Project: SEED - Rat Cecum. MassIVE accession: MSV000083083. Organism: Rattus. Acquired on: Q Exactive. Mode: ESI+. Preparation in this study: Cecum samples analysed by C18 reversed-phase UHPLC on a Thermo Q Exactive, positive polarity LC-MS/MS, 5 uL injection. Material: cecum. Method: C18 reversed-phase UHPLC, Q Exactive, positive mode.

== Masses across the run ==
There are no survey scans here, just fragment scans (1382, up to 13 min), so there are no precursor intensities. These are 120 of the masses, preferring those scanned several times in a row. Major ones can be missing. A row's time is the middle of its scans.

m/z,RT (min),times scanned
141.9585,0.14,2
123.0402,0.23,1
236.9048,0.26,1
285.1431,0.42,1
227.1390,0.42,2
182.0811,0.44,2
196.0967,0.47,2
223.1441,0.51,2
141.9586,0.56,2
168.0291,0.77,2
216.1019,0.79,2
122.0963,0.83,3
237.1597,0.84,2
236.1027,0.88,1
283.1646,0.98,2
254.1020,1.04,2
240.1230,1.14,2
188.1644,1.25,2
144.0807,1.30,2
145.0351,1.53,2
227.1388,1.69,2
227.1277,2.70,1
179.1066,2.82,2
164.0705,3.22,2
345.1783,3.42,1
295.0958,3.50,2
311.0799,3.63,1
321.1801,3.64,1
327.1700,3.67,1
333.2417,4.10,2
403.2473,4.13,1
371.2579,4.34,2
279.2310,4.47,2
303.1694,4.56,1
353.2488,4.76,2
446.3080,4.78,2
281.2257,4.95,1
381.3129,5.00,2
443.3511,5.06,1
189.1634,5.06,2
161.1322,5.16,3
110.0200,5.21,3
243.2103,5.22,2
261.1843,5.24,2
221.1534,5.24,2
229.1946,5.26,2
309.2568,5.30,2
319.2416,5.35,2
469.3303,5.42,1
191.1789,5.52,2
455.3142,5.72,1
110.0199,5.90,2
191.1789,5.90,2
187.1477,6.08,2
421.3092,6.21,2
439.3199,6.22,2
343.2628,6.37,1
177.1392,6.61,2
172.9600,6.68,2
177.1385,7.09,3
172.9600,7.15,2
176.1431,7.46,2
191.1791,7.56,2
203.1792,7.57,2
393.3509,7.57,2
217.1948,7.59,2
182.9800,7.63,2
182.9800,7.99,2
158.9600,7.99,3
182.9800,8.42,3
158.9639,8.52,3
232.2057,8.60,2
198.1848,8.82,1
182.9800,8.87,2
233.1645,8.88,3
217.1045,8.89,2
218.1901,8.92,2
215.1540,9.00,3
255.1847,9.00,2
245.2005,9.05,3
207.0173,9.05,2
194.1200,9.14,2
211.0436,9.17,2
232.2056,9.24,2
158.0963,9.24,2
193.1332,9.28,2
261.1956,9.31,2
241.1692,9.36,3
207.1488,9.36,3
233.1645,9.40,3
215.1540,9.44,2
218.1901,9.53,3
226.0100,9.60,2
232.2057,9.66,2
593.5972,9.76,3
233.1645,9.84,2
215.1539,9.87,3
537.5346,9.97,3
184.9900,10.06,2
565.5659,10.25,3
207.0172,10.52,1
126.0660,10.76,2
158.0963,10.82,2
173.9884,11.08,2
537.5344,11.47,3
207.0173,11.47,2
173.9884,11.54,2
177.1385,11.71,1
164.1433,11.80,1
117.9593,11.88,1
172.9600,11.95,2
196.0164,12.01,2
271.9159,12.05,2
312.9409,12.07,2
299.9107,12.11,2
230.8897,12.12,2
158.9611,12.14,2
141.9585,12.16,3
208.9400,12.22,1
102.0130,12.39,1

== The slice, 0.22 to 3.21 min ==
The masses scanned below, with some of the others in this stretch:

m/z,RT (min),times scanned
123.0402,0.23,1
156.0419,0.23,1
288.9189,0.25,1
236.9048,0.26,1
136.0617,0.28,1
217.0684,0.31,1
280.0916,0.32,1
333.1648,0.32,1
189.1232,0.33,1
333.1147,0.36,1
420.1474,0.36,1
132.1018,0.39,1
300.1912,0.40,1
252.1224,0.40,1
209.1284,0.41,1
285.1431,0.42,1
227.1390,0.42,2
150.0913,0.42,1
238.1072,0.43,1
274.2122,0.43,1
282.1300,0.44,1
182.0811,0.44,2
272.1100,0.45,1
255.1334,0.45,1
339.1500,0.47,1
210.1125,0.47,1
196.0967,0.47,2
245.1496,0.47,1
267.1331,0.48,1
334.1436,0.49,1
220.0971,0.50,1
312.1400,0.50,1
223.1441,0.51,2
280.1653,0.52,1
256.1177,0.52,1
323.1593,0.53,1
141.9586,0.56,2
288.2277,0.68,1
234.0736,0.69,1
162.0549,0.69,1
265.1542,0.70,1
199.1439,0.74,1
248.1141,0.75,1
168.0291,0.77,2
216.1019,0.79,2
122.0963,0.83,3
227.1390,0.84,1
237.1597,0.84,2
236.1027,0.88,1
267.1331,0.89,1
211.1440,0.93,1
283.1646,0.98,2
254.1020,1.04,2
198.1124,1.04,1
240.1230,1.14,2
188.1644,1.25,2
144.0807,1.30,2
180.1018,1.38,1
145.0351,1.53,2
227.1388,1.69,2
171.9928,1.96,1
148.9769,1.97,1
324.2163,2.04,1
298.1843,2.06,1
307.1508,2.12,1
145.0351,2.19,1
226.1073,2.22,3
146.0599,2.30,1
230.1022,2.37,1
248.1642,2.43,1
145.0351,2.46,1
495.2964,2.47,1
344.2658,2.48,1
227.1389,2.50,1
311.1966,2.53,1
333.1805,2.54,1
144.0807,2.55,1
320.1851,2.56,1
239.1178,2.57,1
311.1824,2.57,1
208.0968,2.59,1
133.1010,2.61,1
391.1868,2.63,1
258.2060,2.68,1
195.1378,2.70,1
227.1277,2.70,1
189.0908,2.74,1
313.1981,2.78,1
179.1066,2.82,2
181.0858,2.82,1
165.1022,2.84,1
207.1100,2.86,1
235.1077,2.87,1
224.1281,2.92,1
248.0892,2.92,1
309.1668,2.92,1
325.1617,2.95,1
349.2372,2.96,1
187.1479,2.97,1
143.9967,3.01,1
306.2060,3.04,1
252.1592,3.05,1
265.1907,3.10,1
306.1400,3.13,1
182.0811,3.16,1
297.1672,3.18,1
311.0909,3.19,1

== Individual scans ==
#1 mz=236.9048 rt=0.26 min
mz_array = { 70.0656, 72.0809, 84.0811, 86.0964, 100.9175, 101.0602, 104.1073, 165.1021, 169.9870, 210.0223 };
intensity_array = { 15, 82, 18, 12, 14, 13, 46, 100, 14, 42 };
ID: No confident formula. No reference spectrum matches.

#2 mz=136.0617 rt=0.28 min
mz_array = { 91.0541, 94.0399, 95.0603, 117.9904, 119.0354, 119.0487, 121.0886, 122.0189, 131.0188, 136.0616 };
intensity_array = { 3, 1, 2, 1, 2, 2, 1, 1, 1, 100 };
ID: Ion formula C5H6N5+; adduct and structure open.

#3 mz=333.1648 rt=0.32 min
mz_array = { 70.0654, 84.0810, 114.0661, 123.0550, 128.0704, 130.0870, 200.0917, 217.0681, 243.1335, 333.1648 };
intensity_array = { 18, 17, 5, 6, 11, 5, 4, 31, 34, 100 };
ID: Ion formula probably C14H25N2O7+. This ion alone may not settle the call. (p = 0.54).
Peaks: 70.0654 = C4H8N+ | 84.0810 = C5H10N+ | 123.0550 = C6H7N2O+ | 128.0704 = C6H10NO2+ | 130.0870 = C6H12NO2+ | 200.0917 = C9H14NO4+ | 243.1335 = C11H19N2O4+ | 333.1648 = C14H25N2O7+ (precursor)

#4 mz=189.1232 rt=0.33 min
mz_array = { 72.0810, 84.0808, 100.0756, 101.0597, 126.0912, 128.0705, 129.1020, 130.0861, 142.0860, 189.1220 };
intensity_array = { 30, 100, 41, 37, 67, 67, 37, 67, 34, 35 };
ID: Likely formula C8H16N2O3 ([M+H]+, ion C8H17N2O3+). (p = 0.84).
Peaks: 72.0810 = C4H10N+ | 84.0808 = C5H10N+ | 100.0756 = C5H10NO+ | 101.0597 = C5H9O2+ | 126.0912 = C7H12NO+ | 128.0705 = C6H10NO2+ | 129.1020 = C6H13N2O+ | 130.0861 = C6H12NO2+ | 142.0860 = C7H12NO2+ | 189.1220 = C8H17N2O3+ (precursor)
Chance of each structure for C8H16N2O3 [M+H]+: N-alpha-acetyllysine, CC(=O)NC(CCCCN)C(=O)O (0.11) | not listed (0.89)

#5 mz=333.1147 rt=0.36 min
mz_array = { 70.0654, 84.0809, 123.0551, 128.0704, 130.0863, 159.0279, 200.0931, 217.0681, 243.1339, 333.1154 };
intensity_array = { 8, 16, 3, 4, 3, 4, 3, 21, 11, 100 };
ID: Small ions: 130.0863 C6H12NO2+, 128.0704 C6H10NO2+, 123.0551 C6H7N2O+, 84.0809 C5H10N+, 70.0654 C4H8N+. Possible markers: 84.0809 (lysine or pipecolate immonium), 70.0654 (proline immonium). No confident formula. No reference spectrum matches.

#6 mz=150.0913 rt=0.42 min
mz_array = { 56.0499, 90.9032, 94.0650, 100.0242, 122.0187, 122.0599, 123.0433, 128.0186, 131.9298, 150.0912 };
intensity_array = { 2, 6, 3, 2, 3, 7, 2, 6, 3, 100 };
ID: Likely formula C9H11NO ([M+H]+, ion C9H12NO+).

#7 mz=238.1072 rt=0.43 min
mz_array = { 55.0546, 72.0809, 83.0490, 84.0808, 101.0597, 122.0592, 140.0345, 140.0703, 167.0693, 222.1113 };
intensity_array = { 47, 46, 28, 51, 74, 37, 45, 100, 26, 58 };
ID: Ion formula probably C12H16NO4+. A better scan would help confirm this. (p = 0.83).
Peaks: 55.0546 = C4H7+ | 72.0809 = C4H10N+ | 83.0490 = C5H7O+ | 84.0808 = C5H10N+ | 101.0597 = C5H9O2+ | 122.0592 = C7H8NO+ | 140.0345 = C6H6NO3+ | 140.0703 = C7H10NO2+ | 167.0693 = C9H11O3+

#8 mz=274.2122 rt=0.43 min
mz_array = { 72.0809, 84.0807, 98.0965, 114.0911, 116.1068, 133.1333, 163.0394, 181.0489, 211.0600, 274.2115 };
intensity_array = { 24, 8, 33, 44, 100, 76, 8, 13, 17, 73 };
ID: Ion formula probably C13H28N3O3+. (p = 0.59).
Peaks: 72.0809 = C4H10N+ | 84.0807 = C5H10N+ | 98.0965 = C6H12N+ | 114.0911 = C6H12NO+ | 116.1068 = C6H14NO+ | 133.1333 = C6H17N2O+ | 274.2115 = C13H28N3O3+ (precursor)

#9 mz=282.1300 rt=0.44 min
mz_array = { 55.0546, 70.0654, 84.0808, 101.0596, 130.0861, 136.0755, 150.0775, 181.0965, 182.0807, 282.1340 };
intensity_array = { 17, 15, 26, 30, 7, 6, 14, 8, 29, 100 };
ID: Small ions: 150.0775 C6H8N5+, 130.0861 C6H12NO2+, 101.0596 C5H9O2+, 84.0808 C5H10N+, 70.0654 C4H8N+, 55.0546 C4H7+. Possible markers: 84.0808 (lysine or pipecolate immonium), 70.0654 (proline immonium). No confident formula. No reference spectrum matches.

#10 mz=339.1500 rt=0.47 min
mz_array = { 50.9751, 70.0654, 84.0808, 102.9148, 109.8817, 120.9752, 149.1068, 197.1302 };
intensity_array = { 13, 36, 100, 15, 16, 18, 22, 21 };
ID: Small ions: 149.1068 C9H13N2+, 84.0808 C5H10N+, 70.0654 C4H8N+. Possible markers: 84.0808 (lysine or pipecolate immonium), 70.0654 (proline immonium). No confident formula. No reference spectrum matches.

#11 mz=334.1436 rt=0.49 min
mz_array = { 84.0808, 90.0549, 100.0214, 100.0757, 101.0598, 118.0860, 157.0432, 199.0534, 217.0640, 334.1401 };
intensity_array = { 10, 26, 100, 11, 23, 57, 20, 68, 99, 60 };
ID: Small ions: 118.0860 C5H12NO2+, 101.0598 C5H9O2+, 100.0757 C5H10NO+, 90.0549 C3H8NO2+, 84.0808 C5H10N+. No confident formula. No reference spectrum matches.

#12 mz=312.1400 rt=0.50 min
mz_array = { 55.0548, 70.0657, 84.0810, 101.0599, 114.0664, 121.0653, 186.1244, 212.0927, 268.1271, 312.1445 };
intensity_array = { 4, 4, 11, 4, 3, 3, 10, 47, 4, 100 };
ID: Small ions: 121.0653 C8H9O+, 101.0599 C5H9O2+, 84.0810 C5H10N+, 70.0657 C4H8N+, 55.0548 C4H7+. Possible markers: 84.0810 (lysine or pipecolate immonium). No confident formula. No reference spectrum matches.

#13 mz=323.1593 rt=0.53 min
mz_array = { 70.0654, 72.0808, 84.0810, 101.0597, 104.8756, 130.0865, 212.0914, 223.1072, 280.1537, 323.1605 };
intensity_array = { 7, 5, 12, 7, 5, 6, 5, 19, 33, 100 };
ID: Precursor loses HNCO to 280.1537. Candidate ion formulas, none certain: C16H23N2O5+, score 0.81. If right, neutral C16H22N2O5, [M+H]+. If C16H23N2O5+: fragment formulas: 280.1537 C15H22NO4+, 223.1072 C11H15N2O3+, 212.0914 C10H14NO4+, 130.0865 C6H12NO2+, 101.0597 C5H9O2+, 84.0810 C5H10N+, 72.0808 C4H10N+, 70.0654 C4H8N+. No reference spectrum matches.

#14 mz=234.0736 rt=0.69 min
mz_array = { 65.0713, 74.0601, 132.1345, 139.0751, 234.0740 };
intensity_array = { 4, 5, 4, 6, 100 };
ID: Ion formula probably C10H13NNaO4+. (p = 0.52).
Peaks: 74.0601 = C3H8NO+ | 139.0751 = C8H11O2+ | 234.0740 = C10H13NNaO4+ (precursor)

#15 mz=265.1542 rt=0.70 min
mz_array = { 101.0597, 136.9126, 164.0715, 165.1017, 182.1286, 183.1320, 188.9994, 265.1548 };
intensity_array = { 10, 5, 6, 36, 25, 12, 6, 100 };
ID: Ion formula C14H21N2O3+; adduct and structure open. A better scan would help confirm this.

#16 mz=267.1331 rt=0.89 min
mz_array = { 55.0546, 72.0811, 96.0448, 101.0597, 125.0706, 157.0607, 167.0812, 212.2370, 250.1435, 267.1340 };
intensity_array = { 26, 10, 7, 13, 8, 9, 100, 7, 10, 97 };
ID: Ion formula probably C13H19N2O4+. (p = 0.72).
Peaks: 55.0546 = C4H7+ | 72.0811 = C4H10N+ | 96.0448 = C5H6NO+ | 101.0597 = C5H9O2+ | 125.0706 = C6H9N2O+ | 157.0607 = C6H9N2O3+ | 167.0812 = C8H11N2O2+ | 267.1340 = C13H19N2O4+ (precursor)

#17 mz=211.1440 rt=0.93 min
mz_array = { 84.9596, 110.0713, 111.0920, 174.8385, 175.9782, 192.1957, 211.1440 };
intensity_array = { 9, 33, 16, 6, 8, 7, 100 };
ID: Ion formula probably C11H19N2O2+. A better scan would help confirm this.

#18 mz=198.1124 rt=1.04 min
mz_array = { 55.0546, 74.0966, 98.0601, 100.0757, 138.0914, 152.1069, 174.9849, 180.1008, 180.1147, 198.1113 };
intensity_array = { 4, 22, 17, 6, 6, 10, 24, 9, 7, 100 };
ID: Ion formula C10H16NO3+; adduct and structure open. (p = 1.00).
Peaks: 55.0546 = C4H7+ | 74.0966 = C4H12N+ | 98.0601 = C5H8NO+ | 100.0757 = C5H10NO+ | 138.0914 = C8H12NO+ | 152.1069 = C9H14NO+ | 180.1008 = C10H14NO2+ | 198.1113 = C10H16NO3+ (precursor)

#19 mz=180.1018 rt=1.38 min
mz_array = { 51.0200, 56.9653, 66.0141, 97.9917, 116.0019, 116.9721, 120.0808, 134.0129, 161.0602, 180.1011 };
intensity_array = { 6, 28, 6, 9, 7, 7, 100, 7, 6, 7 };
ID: [M+H]+ of C10H13NO2; best candidate, uncertain: Methyl l-phenylalaninate, COC(=O)C(N)Cc1ccccc1. (p = 0.60).
Peaks: 120.0808 = C8H10N+ | 180.1011 = C10H14NO2+ (precursor)
Chance of each structure for C10H13NO2 [M+H]+: Methyl l-phenylalaninate, COC(=O)C(N)Cc1ccccc1 (0.60) | not listed (0.40)

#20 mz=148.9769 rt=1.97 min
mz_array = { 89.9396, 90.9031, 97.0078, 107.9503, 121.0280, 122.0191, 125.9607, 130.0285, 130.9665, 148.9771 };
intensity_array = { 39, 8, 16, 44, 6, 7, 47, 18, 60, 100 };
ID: Reads as inorganic or metal-containing ion. (p = 0.80)

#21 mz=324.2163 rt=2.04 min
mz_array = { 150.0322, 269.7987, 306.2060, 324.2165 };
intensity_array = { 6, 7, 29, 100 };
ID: Likely formula C18H29NO4 ([M+H]+, ion C18H30NO4+). (p = 0.73).
Peaks: 306.2060 = C18H28NO3+ | 324.2165 = C18H30NO4+ (precursor)
Chance of each structure for C18H29NO4 [M+H]+: CCC(O)c1ccc(OCC(O)CN2CCCCC2)c(OC)c1 (0.35) | not listed (0.65)

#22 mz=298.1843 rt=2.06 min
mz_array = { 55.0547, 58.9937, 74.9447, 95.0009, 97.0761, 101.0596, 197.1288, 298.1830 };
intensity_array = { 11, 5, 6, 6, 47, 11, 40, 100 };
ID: Small ions: 101.0596 C5H9O2+, 97.0761 C5H9N2+, 55.0547 C4H7+. No confident formula. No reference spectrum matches.

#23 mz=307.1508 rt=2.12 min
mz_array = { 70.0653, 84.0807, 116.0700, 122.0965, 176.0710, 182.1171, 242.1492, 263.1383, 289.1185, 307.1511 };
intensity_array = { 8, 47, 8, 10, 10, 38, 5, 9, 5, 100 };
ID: Small ions: 116.0700 C5H10NO2+, 84.0807 C5H10N+, 70.0653 C4H8N+. Possible markers: 84.0807 (lysine or pipecolate immonium), 70.0653 (proline immonium). No confident formula. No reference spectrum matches.

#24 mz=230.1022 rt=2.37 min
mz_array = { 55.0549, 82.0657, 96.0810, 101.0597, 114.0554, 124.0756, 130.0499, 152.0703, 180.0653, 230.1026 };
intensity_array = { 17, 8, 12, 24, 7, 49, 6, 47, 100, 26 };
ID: Ion formula probably C10H16NO5+. (p = 0.66).
Peaks: 55.0549 = C4H7+ | 82.0657 = C5H8N+ | 96.0810 = C6H10N+ | 101.0597 = C5H9O2+ | 114.0554 = C5H8NO2+ | 124.0756 = C7H10NO+ | 130.0499 = C5H8NO3+ | 152.0703 = C8H10NO2+ | 180.0653 = C9H10NO3+ | 230.1026 = C10H16NO5+ (precursor)
Chance of each structure for C10H15NO5 [M+H]+: COC(=O)C=CC(=O)NC(C(=O)O)C(C)C (0.16) | not listed (0.84)

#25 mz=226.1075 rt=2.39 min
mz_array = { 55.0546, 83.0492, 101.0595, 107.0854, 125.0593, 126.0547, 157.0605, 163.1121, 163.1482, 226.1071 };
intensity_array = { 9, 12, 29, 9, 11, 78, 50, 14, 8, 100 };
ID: Ion formula probably C11H16NO4+. (p = 0.63).
Peaks: 55.0546 = C4H7+ | 83.0492 = C5H7O+ | 101.0595 = C5H9O2+ | 107.0854 = C8H11+ | 125.0593 = C7H9O2+ | 126.0547 = C6H8NO2+ | 226.1071 = C11H16NO4+ (precursor)
Chance of each structure for C11H15NO4 [M+H]+: 5-(3-hydroxy-2-methyl-4-oxo-1-pyridinyl)pentanoic acid, Cc1c(O)c(=O)ccn1CCCCC(=O)O (0.35) | not listed (0.65)

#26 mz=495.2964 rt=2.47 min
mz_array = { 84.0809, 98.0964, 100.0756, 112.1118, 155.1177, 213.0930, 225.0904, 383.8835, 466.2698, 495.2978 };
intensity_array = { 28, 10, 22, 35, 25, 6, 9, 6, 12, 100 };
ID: Likely formula C28H38N4O4 ([M+H]+, ion C28H39N4O4+). (p = 0.89).
Peaks: 84.0809 = C5H10N+ | 98.0964 = C6H12N+ | 100.0756 = C5H10NO+ | 112.1118 = C7H14N+ | 155.1177 = C8H15N2O+ | 225.0904 = C15H13O2+ | 466.2698 = C27H36N3O4+ | 495.2978 = C28H39N4O4+ (precursor)
Chance of each structure for C28H38N4O4 [M+H]+: O=C1CC2NCCCNCCCCN(CCCN1)C(=O)CCc1ccc(O)c(c1)Oc1ccc2cc1 (in silico) (0.13) | O=C1CC(c2ccc(O)cc2)NCCCNCCCCN(C(=O)C=Cc2ccc(O)cc2)CCCN1 (0.03) | not listed (0.84)

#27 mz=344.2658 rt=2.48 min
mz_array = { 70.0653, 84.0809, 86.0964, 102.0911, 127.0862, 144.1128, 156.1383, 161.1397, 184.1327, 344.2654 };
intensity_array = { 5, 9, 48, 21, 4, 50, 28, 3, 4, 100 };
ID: Small ions: 161.1397 C6H17N4O+, 156.1383 C9H18NO+, 144.1128 C6H14N3O+, 127.0862 C6H11N2O+, 102.0911 C5H12NO+, 86.0964 C5H12N+, 84.0809 C5H10N+, 70.0653 C4H8N+. Possible markers: 86.0964 (leucine or isoleucine immonium), 84.0809 (lysine or pipecolate immonium). Candidate ion formulas, none certain: C16H34N5O3+, score 0.11. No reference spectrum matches.

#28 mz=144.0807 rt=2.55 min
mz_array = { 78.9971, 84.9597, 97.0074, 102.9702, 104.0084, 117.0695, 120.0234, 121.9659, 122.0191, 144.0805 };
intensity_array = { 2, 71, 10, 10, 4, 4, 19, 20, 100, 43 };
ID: Ion formula probably C10H10N+. The call may need more than this one scan. Much of the strong signal is not assigned to this ion.

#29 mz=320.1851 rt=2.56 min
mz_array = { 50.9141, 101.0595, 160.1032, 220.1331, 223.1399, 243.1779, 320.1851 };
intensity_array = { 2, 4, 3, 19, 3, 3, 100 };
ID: Likely formula C18H25NO4 ([M+H]+, ion C18H26NO4+). (p = 0.75).
Peaks: 101.0595 = C5H9O2+ | 220.1331 = C13H18NO2+ | 320.1851 = C18H26NO4+ (precursor)
Chance of each structure for C18H25NO4 [M+H]+: Cc1ccc(CC2(C(=O)O)CCCN2C(=O)OC(C)(C)C)cc1 (0.11) | not listed (0.89)

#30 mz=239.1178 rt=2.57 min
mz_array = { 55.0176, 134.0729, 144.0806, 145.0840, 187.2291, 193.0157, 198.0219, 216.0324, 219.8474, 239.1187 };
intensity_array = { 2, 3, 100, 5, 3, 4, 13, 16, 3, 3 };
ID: Small ions: 144.0806 C10H10N+. Candidate ion formulas, none certain: C15H15N2O+, score 0.91. If right, neutral C15H14N2O, [M+H]+. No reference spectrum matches.

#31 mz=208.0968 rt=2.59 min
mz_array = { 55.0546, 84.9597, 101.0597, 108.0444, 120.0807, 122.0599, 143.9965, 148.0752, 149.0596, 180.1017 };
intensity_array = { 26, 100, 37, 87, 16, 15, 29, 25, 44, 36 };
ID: Ion formula C11H14NO3+; adduct and structure open. A better scan would help confirm this. (p = 0.92).
Peaks: 55.0546 = C4H7+ | 101.0597 = C5H9O2+ | 108.0444 = C6H6NO+ | 120.0807 = C8H10N+ | 122.0599 = C7H8NO+ | 148.0752 = C9H10NO+ | 149.0596 = C9H9O2+ | 180.1017 = C10H14NO2+
Chance of each structure: 5-[2-formyl-5-(hydroxymethyl)pyrrol-1-yl]pentanoic acid, O=Cc1ccc(CO)n1CCCCC(=O)O as [M+H-H2O]+ (in silico) (0.05) | CC(C)C1C(=O)OCc2ccc(C=O)n21 as [M+H]+ (0.05) | CC(CC(=O)O)Cn1c(C=O)ccc1CO as [M+H-H2O]+ (in silico) (0.03) | not listed (0.87)

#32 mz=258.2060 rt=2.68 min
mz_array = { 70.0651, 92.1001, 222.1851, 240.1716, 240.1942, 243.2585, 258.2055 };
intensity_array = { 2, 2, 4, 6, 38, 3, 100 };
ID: Ion formula C14H28NO3+; adduct and structure open. A better scan would help confirm this.

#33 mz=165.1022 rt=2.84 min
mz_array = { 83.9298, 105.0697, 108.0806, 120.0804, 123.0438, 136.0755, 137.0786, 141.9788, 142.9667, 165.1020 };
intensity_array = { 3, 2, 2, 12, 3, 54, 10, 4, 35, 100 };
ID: Ion formula probably C9H13N2O+. (p = 0.87).
Peaks: 105.0697 = C8H9+ | 108.0806 = C7H10N+ | 120.0804 = C8H10N+ | 136.0755 = C8H10NO+ | 165.1020 = C9H13N2O+ (precursor)
Chance of each structure for C9H12N2O [M+H]+: NC(=O)C(N)Cc1ccccc1 (0.21) | Kynuramine, NCCC(=O)c1ccccc1N (0.05) | not listed (0.74)

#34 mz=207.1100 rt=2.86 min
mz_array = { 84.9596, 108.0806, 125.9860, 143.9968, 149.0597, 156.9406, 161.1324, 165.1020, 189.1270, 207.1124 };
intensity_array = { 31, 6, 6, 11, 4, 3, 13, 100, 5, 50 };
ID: Likely formula C11H14N2O2 ([M+H]+, ion C11H15N2O2+). (p = 0.84).
Peaks: 108.0806 = C7H10N+ | 149.0597 = C9H9O2+ | 165.1020 = C9H13N2O+ | 207.1124 = C11H15N2O2+ (precursor)

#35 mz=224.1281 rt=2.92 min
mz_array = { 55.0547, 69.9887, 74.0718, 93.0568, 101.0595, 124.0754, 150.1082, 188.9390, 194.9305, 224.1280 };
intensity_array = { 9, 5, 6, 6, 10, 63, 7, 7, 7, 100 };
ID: Ion formula probably C12H18NO3+. (p = 0.59).
Peaks: 55.0547 = C4H7+ | 101.0595 = C5H9O2+ | 124.0754 = C7H10NO+ | 224.1280 = C12H18NO3+ (precursor)

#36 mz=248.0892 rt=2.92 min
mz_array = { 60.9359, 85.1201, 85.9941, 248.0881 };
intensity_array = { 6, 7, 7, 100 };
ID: Ion formula C11H15NNaO4+; adduct and structure open. This ion alone may not settle the call.

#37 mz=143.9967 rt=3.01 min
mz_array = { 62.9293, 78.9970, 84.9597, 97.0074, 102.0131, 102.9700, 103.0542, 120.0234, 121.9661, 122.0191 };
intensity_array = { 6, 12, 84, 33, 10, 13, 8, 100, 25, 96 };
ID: No confident formula. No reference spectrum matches.

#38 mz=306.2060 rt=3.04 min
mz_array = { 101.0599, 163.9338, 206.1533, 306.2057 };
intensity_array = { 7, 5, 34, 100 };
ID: Likely formula C18H27NO3 ([M+H]+, ion C18H28NO3+). (p = 0.88).
Peaks: 101.0599 = C5H9O2+ | 206.1533 = C13H20NO+ | 306.2057 = C18H28NO3+ (precursor)

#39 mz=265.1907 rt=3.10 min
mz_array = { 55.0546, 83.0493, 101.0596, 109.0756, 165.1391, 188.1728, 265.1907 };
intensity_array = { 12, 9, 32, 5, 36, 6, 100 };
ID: Ion formula probably C15H25N2O2+. (p = 0.63).
Peaks: 55.0546 = C4H7+ | 83.0493 = C5H7O+ | 101.0596 = C5H9O2+ | 109.0756 = C6H9N2+ | 165.1391 = C10H17N2+ | 265.1907 = C15H25N2O2+ (precursor)

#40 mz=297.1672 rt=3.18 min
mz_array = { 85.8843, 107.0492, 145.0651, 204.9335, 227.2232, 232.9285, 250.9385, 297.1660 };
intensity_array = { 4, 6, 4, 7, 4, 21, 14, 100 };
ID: Reads as inorganic or metal-containing ion. A better scan would help confirm this. (p = 0.78)

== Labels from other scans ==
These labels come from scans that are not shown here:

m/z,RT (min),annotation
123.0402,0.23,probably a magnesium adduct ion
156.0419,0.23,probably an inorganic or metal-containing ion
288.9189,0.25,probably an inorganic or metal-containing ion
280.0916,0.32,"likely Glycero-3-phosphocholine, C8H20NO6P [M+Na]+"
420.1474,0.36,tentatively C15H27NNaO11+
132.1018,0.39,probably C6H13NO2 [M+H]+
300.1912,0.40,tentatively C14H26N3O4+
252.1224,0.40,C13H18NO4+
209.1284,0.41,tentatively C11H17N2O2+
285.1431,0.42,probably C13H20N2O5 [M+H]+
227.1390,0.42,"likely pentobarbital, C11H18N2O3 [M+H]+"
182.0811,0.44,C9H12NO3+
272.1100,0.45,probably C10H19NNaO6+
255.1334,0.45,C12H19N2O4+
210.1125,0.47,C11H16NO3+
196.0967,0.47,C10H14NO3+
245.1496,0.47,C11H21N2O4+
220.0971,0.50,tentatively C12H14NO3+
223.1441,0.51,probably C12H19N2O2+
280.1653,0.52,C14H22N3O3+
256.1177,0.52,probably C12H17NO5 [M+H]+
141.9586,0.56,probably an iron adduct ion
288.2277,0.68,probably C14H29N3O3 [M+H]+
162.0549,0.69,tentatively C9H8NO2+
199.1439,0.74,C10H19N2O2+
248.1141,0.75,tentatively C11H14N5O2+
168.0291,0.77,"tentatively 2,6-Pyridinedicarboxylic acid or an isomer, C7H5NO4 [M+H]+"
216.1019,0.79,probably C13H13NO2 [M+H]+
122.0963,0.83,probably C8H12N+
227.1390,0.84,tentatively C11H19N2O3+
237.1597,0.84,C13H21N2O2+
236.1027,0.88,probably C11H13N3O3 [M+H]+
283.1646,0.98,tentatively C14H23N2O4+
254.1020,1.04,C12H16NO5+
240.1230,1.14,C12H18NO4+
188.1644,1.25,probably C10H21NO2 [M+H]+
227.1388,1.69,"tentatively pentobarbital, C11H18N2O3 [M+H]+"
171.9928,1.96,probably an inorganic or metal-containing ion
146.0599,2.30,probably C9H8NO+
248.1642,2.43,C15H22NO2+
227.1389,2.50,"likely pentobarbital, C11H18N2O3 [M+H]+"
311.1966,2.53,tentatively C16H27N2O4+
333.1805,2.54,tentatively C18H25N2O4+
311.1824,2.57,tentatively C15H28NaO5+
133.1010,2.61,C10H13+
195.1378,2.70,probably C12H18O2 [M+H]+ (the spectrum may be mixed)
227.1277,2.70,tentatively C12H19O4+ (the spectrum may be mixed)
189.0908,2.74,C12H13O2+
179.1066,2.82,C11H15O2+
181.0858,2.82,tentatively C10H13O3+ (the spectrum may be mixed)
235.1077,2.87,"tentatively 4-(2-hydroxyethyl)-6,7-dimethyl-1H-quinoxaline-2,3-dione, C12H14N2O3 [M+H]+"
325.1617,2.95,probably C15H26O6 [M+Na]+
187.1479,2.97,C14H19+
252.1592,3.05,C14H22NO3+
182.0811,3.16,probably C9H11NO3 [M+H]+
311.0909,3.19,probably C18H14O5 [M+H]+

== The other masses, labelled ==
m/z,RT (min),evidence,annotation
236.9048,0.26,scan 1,unassigned
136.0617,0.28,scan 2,probably C5H6N5+
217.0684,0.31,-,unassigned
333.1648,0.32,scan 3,tentatively C14H25N2O7+
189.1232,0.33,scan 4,probably C8H16N2O3 [M+H]+
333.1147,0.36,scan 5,unassigned
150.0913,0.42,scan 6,probably C9H11NO [M+H]+
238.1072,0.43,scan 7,tentatively C12H16NO4+
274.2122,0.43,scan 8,tentatively C13H28N3O3+
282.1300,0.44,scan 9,unassigned
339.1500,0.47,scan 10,unassigned
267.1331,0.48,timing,probably [M+H-H2O]+ of the molecule that gives 285.1431 (C13H20N2O5)
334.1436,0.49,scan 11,unassigned
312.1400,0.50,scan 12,unassigned
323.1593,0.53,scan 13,unassigned
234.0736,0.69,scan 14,tentatively C10H13NNaO4+
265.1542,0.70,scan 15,probably C14H21N2O3+
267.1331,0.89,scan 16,tentatively C13H19N2O4+
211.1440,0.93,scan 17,tentatively C11H19N2O2+
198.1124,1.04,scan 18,C10H16NO3+
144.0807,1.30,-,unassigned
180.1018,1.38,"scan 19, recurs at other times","tentatively Methyl l-phenylalaninate, C10H13NO2 [M+H]+ (perhaps background, or a peak's tail)"
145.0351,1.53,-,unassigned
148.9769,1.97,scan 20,probably an inorganic or metal-containing ion
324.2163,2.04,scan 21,probably C18H29NO4 [M+H]+
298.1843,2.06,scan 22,unassigned
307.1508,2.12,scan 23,unassigned
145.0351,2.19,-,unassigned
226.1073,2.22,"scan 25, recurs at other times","tentatively C11H16NO4+ (perhaps background, or a peak's tail)"
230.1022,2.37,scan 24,tentatively C10H16NO5+
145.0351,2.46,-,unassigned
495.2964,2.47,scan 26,probably C28H38N4O4 [M+H]+
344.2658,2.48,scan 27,unassigned
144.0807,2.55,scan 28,tentatively C10H10N+ (the spectrum may be mixed)
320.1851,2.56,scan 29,probably C18H25NO4 [M+H]+
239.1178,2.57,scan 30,unassigned
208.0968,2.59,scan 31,probably C11H14NO3+
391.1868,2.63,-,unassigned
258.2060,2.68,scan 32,probably C14H28NO3+
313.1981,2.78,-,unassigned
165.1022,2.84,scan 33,tentatively C9H13N2O+
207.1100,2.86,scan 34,probably C11H14N2O2 [M+H]+
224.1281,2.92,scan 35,tentatively C12H18NO3+
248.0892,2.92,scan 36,probably C11H15NNaO4+
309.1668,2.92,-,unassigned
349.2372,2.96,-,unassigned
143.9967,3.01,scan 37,unassigned
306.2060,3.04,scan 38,probably C18H27NO3 [M+H]+
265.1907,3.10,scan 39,tentatively C15H25N2O2+
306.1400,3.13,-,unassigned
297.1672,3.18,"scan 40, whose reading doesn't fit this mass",unassigned

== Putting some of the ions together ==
- At 0.42 min, 2 masses probably come from one molecule, C13H20N2O5: 285.1431 [M+H]+ and 267.1331 [M+H-H2O]+.